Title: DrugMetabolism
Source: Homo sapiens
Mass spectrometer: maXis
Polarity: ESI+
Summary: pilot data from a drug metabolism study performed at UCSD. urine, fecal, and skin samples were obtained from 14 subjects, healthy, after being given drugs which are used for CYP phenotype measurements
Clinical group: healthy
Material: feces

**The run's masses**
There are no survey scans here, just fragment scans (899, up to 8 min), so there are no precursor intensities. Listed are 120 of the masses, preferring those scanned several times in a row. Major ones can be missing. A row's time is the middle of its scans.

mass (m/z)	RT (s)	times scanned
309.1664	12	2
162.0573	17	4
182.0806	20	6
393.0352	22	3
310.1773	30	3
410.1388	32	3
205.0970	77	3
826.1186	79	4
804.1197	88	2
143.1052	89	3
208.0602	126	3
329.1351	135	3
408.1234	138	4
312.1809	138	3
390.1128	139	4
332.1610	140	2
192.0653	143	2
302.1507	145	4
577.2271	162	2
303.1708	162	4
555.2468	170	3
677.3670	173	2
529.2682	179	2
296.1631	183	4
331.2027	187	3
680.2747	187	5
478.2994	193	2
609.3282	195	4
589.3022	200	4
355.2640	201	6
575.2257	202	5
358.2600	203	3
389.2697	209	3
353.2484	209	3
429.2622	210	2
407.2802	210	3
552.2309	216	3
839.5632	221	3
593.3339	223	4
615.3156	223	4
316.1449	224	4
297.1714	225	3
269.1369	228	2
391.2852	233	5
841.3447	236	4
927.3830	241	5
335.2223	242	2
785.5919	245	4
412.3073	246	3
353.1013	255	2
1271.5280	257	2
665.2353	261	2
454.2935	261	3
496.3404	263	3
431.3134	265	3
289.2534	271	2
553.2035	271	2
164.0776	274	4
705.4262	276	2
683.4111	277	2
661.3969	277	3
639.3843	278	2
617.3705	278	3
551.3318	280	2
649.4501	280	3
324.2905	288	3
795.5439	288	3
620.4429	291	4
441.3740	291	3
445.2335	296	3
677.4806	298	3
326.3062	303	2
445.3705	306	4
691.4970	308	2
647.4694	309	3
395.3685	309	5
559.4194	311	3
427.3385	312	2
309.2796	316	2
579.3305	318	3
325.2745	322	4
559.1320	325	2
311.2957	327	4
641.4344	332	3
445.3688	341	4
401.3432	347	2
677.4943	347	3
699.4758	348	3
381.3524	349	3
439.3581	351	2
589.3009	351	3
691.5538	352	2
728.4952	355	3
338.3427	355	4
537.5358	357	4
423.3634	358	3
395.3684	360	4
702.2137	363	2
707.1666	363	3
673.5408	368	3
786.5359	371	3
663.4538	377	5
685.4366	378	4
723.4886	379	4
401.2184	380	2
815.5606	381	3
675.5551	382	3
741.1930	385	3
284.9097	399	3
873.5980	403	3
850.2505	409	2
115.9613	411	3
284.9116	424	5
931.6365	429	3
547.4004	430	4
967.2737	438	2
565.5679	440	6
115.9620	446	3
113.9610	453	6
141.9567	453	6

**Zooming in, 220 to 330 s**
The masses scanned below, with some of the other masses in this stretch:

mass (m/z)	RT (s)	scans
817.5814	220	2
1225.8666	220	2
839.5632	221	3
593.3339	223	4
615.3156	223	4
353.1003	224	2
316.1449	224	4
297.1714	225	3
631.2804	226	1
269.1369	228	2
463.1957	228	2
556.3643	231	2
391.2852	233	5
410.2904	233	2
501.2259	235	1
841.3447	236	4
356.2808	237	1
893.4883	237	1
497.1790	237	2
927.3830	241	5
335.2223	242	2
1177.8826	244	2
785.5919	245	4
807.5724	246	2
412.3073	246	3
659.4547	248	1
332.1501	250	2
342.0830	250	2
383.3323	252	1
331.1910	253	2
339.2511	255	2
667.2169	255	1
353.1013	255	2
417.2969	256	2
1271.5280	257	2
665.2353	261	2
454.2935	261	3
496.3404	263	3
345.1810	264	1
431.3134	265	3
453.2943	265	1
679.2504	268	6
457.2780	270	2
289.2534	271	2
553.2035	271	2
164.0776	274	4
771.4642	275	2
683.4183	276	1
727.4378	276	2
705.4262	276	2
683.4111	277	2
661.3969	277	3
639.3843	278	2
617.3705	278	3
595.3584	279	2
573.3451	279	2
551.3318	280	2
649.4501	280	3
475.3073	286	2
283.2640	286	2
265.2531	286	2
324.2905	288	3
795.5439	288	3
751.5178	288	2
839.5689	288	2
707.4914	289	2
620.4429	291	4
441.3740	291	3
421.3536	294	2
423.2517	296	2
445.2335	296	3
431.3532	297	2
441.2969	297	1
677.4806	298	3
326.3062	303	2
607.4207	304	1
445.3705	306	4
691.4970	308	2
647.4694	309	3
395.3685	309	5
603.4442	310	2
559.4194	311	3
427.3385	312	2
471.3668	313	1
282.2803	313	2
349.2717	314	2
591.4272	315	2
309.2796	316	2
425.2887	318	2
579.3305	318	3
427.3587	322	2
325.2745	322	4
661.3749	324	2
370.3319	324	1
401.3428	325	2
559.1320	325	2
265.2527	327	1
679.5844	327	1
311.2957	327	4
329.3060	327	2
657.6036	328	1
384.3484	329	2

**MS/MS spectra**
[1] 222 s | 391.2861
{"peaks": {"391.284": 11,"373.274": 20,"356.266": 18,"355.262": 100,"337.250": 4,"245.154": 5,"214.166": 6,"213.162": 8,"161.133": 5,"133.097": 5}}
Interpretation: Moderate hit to cholic acid, C1C(O)C2C(CC(O)C3(C)C(C(C)CCC(=O)O)CCC23)C2(C)CCC(O)CC12; C24H40O5 as [M+H-H2O]+. The formula is firmer than the structure.
Annotated peaks:
- 161.133 C12H17+
- 213.162 C16H21+ loss of C8H18O4
- 245.154 C16H21O2+ loss of C8H18O2
- 337.250 C24H33O+ loss of 3 H2O
- 355.262 C24H35O2+ loss of 2 H2O
- 373.274 C24H37O3+ loss of H2O
- 391.284 C24H39O4+ (precursor)

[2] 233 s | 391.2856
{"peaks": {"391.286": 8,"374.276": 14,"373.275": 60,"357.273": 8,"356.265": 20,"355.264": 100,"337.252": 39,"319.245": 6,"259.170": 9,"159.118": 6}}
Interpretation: [M+H]+ of C24H38O4. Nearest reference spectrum 3a,7k-chenodeoxy-cholic-acid, C1CC2(C)C(CC(=O)C3C2CCC2(C)C(C(C)CCC(=O)O)CCC32)CC1O; the fit is partial, so an isomer is as likely.
Annotated peaks:
- 259.170 C17H23O2+ loss of C7H16O2
- 337.252 C24H33O+ loss of 3 H2O
- 355.264 C24H35O2+ loss of 2 H2O
- 373.275 C24H37O3+ loss of H2O
- 391.286 C24H39O4+ (precursor)

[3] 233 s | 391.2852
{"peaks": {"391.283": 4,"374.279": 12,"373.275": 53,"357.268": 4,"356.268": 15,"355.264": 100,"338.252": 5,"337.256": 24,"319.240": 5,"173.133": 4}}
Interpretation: Level 2: 3a,7k-chenodeoxy-cholic-acid | C24H38O4 | [M+H]+ | CC(CCC(=O)O)C1CCC2C3C(=O)CC4CC(O)CCC4(C)C3CCC12C.
Annotated peaks:
- 173.133 C13H17+
- 319.240 C24H31+
- 355.264 C24H35O2+ loss of 2 H2O
- 373.275 C24H37O3+ loss of H2O
- 391.283 C24H39O4+ (precursor)

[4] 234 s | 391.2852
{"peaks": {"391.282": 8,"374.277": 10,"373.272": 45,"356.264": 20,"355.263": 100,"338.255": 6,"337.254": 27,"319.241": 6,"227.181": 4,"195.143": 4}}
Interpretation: Putatively 3a,7k-chenodeoxy-cholic-acid (C24H38O4, [M+H]+): CC(CCC(=O)O)C1CCC2C3C(=O)CC4CC(O)CCC4(C)C3CCC12C.
Annotated peaks:
- 227.181 C17H23+ loss of C7H16O4
- 319.241 C24H31+
- 337.254 C24H33O+ loss of 3 H2O
- 355.263 C24H35O2+ loss of 2 H2O
- 373.272 C24H37O3+ loss of H2O
- 391.282 C24H39O4+ (precursor)

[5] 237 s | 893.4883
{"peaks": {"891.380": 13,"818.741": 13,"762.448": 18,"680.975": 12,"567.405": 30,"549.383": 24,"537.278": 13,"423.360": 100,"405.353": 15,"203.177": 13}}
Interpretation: Ion formula probably C47H73O16+.
Annotated peaks:
- 203.177 C15H23+
- 423.360 C30H47O+
Candidates for C47H72O16 [M+H]+, with the chance of each:
- Soyasaponin gamma-A, CC1=C(O)C(=O)CC(OC2CC(C)(C)CC3C4=CCC5C6(C)CCC(OC7OC(C(=O)O)C(O)C(O)C7OC7OCC(O)C(O)C7O)C(C)(CO)C6CCC5(C)C4(C)CCC23C)O1: 15%
- not listed: 85%

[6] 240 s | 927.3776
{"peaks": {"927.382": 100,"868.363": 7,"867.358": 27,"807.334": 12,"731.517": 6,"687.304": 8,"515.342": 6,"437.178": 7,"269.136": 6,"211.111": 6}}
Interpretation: Precursor loses C2H4O2 to 867.358.

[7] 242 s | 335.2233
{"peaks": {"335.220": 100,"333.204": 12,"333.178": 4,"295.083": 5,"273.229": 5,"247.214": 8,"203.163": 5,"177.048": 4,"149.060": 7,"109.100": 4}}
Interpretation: Ion formula probably C20H31O4+. This scan alone may not settle the call.

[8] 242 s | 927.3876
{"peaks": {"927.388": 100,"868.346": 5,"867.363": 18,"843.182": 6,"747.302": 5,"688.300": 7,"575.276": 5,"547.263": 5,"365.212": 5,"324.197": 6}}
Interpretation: Precursor loses C2H4O2 to 867.363.

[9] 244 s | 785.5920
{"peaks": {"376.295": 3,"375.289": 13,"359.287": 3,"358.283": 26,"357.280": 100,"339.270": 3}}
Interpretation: Composition C48H81O8+; not identified further. Class: Steroids and steroid derivatives.
Annotated peaks:
- 357.280 C24H37O2+
- 375.289 C24H39O3+

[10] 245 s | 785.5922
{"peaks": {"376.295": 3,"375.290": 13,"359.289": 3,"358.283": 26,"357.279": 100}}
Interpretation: Composition C48H81O8+; not identified further.
Annotated peaks:
- 357.279 C24H37O2+
- 375.290 C24H39O3+

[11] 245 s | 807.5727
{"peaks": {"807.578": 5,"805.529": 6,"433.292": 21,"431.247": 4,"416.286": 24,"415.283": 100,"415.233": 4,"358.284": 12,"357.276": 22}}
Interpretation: Composition C48H80NaO8+; not identified further.

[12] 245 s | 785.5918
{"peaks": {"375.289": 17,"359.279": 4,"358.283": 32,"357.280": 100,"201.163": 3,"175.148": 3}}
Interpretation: Composition C48H81O8+; not identified further. Class: Steroids and steroid derivatives.
Annotated peaks:
- 357.280 C24H37O2+
- 375.289 C24H39O3+

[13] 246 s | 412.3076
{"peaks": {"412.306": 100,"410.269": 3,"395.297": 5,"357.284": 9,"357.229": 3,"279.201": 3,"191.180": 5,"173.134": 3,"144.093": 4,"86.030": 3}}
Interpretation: Ion formula probably C23H42NO5+. This scan alone may not settle the call.

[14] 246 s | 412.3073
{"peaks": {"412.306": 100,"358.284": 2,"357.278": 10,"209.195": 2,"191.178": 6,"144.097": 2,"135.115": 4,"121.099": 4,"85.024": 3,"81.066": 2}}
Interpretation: Ion formula probably C23H42NO5+. This scan alone may not settle the call.

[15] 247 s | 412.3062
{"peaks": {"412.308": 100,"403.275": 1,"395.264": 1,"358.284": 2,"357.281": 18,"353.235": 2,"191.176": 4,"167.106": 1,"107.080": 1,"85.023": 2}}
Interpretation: Ion formula probably C23H42NO5+.

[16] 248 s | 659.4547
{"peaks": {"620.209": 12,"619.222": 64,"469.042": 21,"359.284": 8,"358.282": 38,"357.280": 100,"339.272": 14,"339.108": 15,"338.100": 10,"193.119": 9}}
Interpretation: Ion formula probably C39H63O8+.
Annotated peaks:
- 339.108 C16H19O8+
- 357.280 C24H37O2+
Candidates for C39H62O8 [M+H]+, with the chance of each:
- CC(CCC(=O)O)C1CCC2C3C(O)CC4CC(OC5OC6OC7(C)CCC8C(C)CCC(C5C)C68OO7)CCC4(C)C3CCC12C: 23%
- CC(CCC(=O)O)C1CCC2C3CC(O)C4CC(OC5OC6OC7(C)CCC8C(C)CCC(C5C)C68OO7)CCC4(C)C3CCC12C: 16%
- CC(CCC(=O)O)C1CCC2C3CCC4CC(OC5OC6OC7(C)CCC8C(C)CCC(C5C)C68OO7)CCC4(C)C3CC(O)C12C: 13%
- not listed: 48%

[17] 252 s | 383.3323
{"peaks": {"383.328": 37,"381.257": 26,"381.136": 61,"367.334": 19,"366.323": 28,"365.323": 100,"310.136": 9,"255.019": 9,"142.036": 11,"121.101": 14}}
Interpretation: Precursor loses H2O to 365.323. Low-mass fragments fit 121.101 C9H13+.

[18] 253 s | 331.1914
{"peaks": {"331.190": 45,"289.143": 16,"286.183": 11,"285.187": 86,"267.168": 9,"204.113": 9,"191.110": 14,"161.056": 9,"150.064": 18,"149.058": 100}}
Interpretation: Likely formula C20H26O4 ([M+H]+, ion C20H27O4+).

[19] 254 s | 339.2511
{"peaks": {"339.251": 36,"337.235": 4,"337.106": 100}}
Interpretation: Ion formula probably C18H36NaO4+. This scan alone may not settle the call. Much of the strong signal is not assigned to this ion.

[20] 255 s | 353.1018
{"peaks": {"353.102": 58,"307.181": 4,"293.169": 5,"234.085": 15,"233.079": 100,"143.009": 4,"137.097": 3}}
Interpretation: Likely formula C18H18O6 ([M+Na]+, ion C18H18NaO6+).
Annotated peaks:
- 143.009 C7H4NaO2+
- 353.102 C18H18NaO6+ (precursor)
Candidates for C18H18O6 [M+Na]+, with the chance of each:
- 4-(2-hydroxybenzoyl)oxybutyl 2-hydroxybenzoate, O=C(OCCCCOC(=O)c1ccccc1O)c1ccccc1O (in silico): 15%
- 3-(2-hydroxybenzoyl)oxybutyl 2-hydroxybenzoate, CC(CCOC(=O)c1ccccc1O)OC(=O)c1ccccc1O: 5%
- not listed: 80%

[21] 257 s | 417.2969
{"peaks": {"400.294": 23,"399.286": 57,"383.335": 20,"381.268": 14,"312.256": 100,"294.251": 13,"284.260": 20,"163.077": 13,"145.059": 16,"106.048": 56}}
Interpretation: Likely formula C21H40N2O6 ([M+H]+, ion C21H41N2O6+). This scan alone may not settle the call.
Annotated peaks:
- 106.048 C3H8NO3+
- 145.059 C5H9N2O3+
- 284.260 C17H34NO2+ loss of C4H7NO4
- 399.286 C21H39N2O5+ loss of H2O
Candidates for C21H40N2O6 [M+H]+, with the chance of each:
- CCCCCCCCCCCCCC(O)CC(=O)NCC(=O)NC(CO)C(=O)O (in silico): 18%
- CC(C)CCCCCCCCCCC(O)CC(=O)NCC(=O)NC(CO)C(=O)O (in silico): 3%
- not listed: 79%

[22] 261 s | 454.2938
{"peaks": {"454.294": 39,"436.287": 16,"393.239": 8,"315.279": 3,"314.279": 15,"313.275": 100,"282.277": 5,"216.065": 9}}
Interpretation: Lipid: LPE 16:0 (C21H44NO7P, [M+H]+).
Annotated peaks:
- 282.277 C18H36NO+ loss of C3H9O6P
- 313.275 C19H37O3+ loss of C2H8NO4P
- 393.239 C19H38O6P+ loss of C2H7NO
- 454.294 C21H45NO7P+ (precursor)

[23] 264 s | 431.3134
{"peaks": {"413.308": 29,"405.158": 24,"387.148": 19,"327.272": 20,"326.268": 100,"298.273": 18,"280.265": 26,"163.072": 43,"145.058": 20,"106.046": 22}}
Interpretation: Ion formula probably C27H43O4+. This scan alone may not settle the call. Much of the strong signal is not assigned to this ion.

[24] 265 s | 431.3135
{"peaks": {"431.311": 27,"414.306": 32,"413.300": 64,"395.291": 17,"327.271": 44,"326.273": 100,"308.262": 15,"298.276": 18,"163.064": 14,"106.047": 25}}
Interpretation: Composition C27H43O4+; not identified further. This scan alone may not settle the call. Much of the strong signal is not assigned to this ion.

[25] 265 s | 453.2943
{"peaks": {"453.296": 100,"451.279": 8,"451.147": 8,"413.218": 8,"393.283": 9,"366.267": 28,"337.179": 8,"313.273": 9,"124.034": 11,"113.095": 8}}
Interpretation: Ion formula probably C27H42NaO4+. This ion alone may not settle the call.

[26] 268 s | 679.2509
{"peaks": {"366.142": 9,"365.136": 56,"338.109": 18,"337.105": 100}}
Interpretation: Formula candidates: C40H39O10+ 0.13.

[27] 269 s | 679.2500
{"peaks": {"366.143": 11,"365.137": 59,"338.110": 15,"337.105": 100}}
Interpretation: Ion formula probably C38H40NaO10+. This ion alone may not settle the call.

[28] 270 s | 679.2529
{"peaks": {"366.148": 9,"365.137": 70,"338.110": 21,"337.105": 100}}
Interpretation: Ion formula probably C38H40NaO10+. This ion alone may not settle the call.

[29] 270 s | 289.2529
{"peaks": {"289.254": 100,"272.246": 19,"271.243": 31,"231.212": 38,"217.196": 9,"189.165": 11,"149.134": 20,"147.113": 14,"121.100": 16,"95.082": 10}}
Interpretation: Composition C20H33O+; not identified further.
Annotated peaks:
- 121.100 C9H13+ loss of C11H20O
- 189.165 C14H21+ loss of C6H12O
- 217.196 C16H25+ loss of C4H8O
- 231.212 C17H27+ loss of C3H6O
- 271.243 C20H31+ loss of H2O
- 289.254 C20H33O+ (precursor)

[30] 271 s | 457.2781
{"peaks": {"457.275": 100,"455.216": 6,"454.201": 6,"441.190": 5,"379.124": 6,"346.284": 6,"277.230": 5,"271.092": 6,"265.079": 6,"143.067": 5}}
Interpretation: Ion formula probably C22H42NaO8+. This ion alone may not settle the call.

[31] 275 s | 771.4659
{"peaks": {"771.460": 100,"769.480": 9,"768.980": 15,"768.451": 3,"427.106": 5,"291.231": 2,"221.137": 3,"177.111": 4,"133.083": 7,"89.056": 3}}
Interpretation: Unknown.

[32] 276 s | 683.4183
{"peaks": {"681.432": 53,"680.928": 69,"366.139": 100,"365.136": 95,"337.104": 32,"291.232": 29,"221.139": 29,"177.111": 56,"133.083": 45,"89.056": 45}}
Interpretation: No annotation.

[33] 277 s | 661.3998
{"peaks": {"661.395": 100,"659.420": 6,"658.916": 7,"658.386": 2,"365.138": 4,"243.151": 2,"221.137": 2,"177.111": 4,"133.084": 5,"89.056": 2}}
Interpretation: Ion formula probably C30H61O15+.

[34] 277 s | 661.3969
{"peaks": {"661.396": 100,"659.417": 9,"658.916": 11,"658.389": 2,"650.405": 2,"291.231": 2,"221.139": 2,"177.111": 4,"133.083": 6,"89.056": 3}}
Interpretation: Ion formula probably C30H61O15+.

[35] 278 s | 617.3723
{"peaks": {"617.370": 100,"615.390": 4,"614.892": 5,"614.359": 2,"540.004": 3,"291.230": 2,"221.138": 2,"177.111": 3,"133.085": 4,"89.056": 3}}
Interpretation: Ion formula probably C28H57O14+. This scan alone may not settle the call.

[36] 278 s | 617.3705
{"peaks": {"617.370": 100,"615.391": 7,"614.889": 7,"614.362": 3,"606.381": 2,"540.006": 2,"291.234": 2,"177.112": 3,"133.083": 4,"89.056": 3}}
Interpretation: Ion formula probably C28H57O14+. This scan alone may not settle the call.

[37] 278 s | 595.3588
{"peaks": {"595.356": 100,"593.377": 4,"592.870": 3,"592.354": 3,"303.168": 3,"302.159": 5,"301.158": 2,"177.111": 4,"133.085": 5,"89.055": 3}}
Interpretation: No annotation.

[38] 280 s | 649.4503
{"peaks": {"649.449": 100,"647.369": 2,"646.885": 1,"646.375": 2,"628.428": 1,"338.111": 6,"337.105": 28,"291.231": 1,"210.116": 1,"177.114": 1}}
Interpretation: Ion formula probably C32H66NaO11+. This ion alone may not settle the call.

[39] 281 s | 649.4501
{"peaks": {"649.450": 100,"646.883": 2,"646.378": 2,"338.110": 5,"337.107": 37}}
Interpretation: Ion formula probably C32H66NaO11+. This ion alone may not settle the call.

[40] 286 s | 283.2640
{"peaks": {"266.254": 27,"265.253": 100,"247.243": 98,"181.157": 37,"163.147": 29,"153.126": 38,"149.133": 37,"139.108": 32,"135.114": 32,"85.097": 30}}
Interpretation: Likely formula C18H34O2 ([M+H]+, ion C18H35O2+). This scan alone may not settle the call.
Annotated peaks:
- 149.133 C11H17+
- 153.126 C10H17O+ loss of C8H18O
- 181.157 C12H21O+ loss of C6H14O
- 247.243 C18H31+ loss of 2 H2O
- 265.253 C18H33O+ loss of H2O

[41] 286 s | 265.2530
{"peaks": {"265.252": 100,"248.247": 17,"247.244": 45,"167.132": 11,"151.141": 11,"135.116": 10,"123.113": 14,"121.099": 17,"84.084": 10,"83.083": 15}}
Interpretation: Appears at about the same time as scan 40, and the two masses fit one molecule, C18H34O2, as [M+H]+ there and [M+H-H2O]+ here. That would make the ion C18H33O+.

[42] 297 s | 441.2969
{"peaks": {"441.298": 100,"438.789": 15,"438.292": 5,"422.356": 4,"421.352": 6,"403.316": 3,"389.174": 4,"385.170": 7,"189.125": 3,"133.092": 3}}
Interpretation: Not annotated.

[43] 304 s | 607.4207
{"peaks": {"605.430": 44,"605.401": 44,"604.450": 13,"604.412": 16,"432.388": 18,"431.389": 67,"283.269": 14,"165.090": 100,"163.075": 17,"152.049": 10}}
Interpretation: Ion formula probably C35H59O8+.
Annotated peaks:
- 163.075 C10H11O2+
- 165.090 C10H13O2+
- 431.389 C29H51O2+ loss of C6H8O6

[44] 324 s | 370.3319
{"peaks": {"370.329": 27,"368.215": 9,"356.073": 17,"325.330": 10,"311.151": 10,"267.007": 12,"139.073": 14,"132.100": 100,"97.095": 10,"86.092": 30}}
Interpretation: Composition C22H44NO3+; not identified further.
Annotated peaks:
- 132.100 C6H14NO2+
- 370.329 C22H44NO3+ (precursor)

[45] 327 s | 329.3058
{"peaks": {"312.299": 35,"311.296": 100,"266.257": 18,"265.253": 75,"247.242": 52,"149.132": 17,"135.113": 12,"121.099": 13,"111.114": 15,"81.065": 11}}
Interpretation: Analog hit: Methyl 12-hydroxyoctadecanoate | CCCCCCC(O)CCCCCCCCCCC(=O)OC | [M+H]+ | delta +14.0157 | +CH2. (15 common, 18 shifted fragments) Formula C20H40O3, [M+H]+. Most simply one more CH2 (methylated form or homolog), position undetermined. The formula is firmer than the structure.
Annotated peaks:
- 149.132 C11H17+
- 247.242 C18H31+
- 265.253 C18H33O+
- 311.296 C20H39O2+ loss of H2O

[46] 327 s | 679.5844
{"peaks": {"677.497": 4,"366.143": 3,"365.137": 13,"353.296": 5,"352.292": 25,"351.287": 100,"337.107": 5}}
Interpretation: Elutes with scan 45, and the two masses fit one molecule, C20H40O3, as [M+H]+ there and [2M+Na]+ here. That would make the ion C40H80NaO6+.

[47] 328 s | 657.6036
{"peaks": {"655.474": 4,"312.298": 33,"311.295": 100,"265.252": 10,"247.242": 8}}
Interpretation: Comes out with scan 45, and together they fit one molecule, C20H40O3, as [M+H]+ there and [2M+H]+ here. So this ion is probably C40H81O6+.
Annotated peaks:
- 247.242 C18H31+
- 265.252 C18H33O+
- 311.295 C20H39O2+

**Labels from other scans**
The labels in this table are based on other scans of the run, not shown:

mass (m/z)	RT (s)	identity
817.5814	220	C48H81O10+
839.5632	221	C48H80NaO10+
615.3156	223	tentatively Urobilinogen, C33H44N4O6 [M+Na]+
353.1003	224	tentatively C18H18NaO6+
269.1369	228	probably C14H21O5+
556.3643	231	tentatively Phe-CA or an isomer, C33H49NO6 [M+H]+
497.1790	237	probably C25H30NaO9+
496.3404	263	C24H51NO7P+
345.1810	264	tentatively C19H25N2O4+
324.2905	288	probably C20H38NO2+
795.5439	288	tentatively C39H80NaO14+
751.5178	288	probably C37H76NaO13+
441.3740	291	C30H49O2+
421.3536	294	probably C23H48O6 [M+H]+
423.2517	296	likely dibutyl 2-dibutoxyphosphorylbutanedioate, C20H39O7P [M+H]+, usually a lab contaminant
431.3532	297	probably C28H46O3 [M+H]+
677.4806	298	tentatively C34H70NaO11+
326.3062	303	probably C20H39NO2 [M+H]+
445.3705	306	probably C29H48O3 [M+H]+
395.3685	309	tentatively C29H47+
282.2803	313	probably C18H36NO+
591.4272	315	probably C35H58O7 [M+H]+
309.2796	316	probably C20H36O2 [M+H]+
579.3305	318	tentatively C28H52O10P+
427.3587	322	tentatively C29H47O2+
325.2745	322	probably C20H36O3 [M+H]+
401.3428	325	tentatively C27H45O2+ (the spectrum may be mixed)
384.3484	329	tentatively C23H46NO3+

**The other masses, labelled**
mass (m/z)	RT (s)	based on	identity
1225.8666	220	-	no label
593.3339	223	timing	probably [M+H]+ of the molecule that gives 615.3156 (tentatively Urobilinogen)
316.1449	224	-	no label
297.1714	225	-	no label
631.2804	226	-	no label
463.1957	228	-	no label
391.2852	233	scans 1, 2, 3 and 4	putatively 3a,7k-chenodeoxy-cholic-acid, C24H38O4 [M+H]+
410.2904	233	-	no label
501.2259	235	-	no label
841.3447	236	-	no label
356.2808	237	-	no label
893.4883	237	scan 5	tentatively C47H73O16+
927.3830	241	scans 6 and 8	no label
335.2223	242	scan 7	tentatively C20H31O4+
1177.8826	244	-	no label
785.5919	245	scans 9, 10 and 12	C48H81O8+
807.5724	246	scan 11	C48H80NaO8+
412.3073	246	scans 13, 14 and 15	tentatively C23H42NO5+
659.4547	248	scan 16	tentatively C39H63O8+
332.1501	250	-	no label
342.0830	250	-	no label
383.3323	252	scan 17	no label
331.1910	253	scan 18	probably C20H26O4 [M+H]+
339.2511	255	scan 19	tentatively C18H36NaO4+ (the spectrum may be mixed)
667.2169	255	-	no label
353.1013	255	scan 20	probably C18H18O6 [M+Na]+
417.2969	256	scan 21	probably C21H40N2O6 [M+H]+
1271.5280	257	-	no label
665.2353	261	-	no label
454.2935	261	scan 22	LPE 16:0, C21H44NO7P [M+H]+
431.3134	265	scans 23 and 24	tentatively C27H43O4+ (the spectrum may be mixed)
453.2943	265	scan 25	tentatively C27H42NaO4+
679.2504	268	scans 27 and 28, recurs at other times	tentatively C38H40NaO10+ (perhaps background, or a peak's tail)
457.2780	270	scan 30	tentatively C22H42NaO8+
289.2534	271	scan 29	C20H33O+
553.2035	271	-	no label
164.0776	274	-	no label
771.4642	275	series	probably a PEG-type polymer or detergent, one of a series 44.026 Da apart in neutral mass
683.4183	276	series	probably a PEG-type polymer or detergent, one of a series 44.026 Da apart in neutral mass
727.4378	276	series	probably a PEG-type polymer or detergent, one of a series 44.026 Da apart in neutral mass
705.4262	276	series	probably a PEG-type polymer or detergent, one of a series 44.026 Da apart in neutral mass
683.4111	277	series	probably a PEG-type polymer or detergent, one of a series 44.026 Da apart in neutral mass
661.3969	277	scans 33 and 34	tentatively C30H61O15+, in a PEG-type series, so probably a contaminant
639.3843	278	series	probably a PEG-type polymer or detergent, one of a series 44.026 Da apart in neutral mass
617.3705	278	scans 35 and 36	tentatively C28H57O14+, in a PEG-type series, so probably a contaminant
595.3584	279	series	probably a PEG-type polymer or detergent, one of a series 44.026 Da apart in neutral mass
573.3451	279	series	probably a PEG-type polymer or detergent, one of a series 44.026 Da apart in neutral mass
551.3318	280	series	probably a PEG-type polymer or detergent, one of a series 44.026 Da apart in neutral mass
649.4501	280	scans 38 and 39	tentatively C32H66NaO11+
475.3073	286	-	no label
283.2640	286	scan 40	probably C18H34O2 [M+H]+
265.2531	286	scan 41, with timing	probably [M+H-H2O]+ of the molecule that gives 283.2640 (C18H34O2)
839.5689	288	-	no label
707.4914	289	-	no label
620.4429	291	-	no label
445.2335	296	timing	probably [M+Na]+ of the molecule that gives 423.2517 (likely dibutyl 2-dibutoxyphosphorylbutanedioate), usually a lab contaminant
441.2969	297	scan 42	no label
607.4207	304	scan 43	tentatively C35H59O8+
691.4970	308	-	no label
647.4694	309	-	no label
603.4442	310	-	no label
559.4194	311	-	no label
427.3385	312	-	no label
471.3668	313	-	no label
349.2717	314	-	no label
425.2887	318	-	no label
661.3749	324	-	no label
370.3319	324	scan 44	C22H44NO3+
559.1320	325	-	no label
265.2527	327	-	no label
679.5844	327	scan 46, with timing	probably [2M+Na]+ of the molecule that gives 329.3060 (C20H40O3)
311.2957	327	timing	probably [M+H-H2O]+ of the molecule that gives 329.3060 (C20H40O3)
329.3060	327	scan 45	probably C20H40O3 [M+H]+
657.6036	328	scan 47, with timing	probably [2M+H]+ of the molecule that gives 329.3060 (C20H40O3)

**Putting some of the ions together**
- At 223 s, 2 masses probably come from one molecule, tentatively Urobilinogen (C33H44N4O6): 615.3156 [M+Na]+ and 593.3339 [M+H]+.
- At 286 s, 2 masses probably come from one molecule, C18H34O2: 283.2640 [M+H]+ and 265.2531 [M+H-H2O]+.
- At 296 s, 2 masses probably come from one molecule, likely dibutyl 2-dibutoxyphosphorylbutanedioate (C20H39O7P), usually a lab contaminant: 423.2517 [M+H]+ and 445.2335 [M+Na]+.
- At 327 s, 4 masses probably come from one molecule, C20H40O3: 329.3060 [M+H]+, 311.2957 [M+H-H2O]+, 657.6036 [2M+H]+ and 679.5844 [2M+Na]+.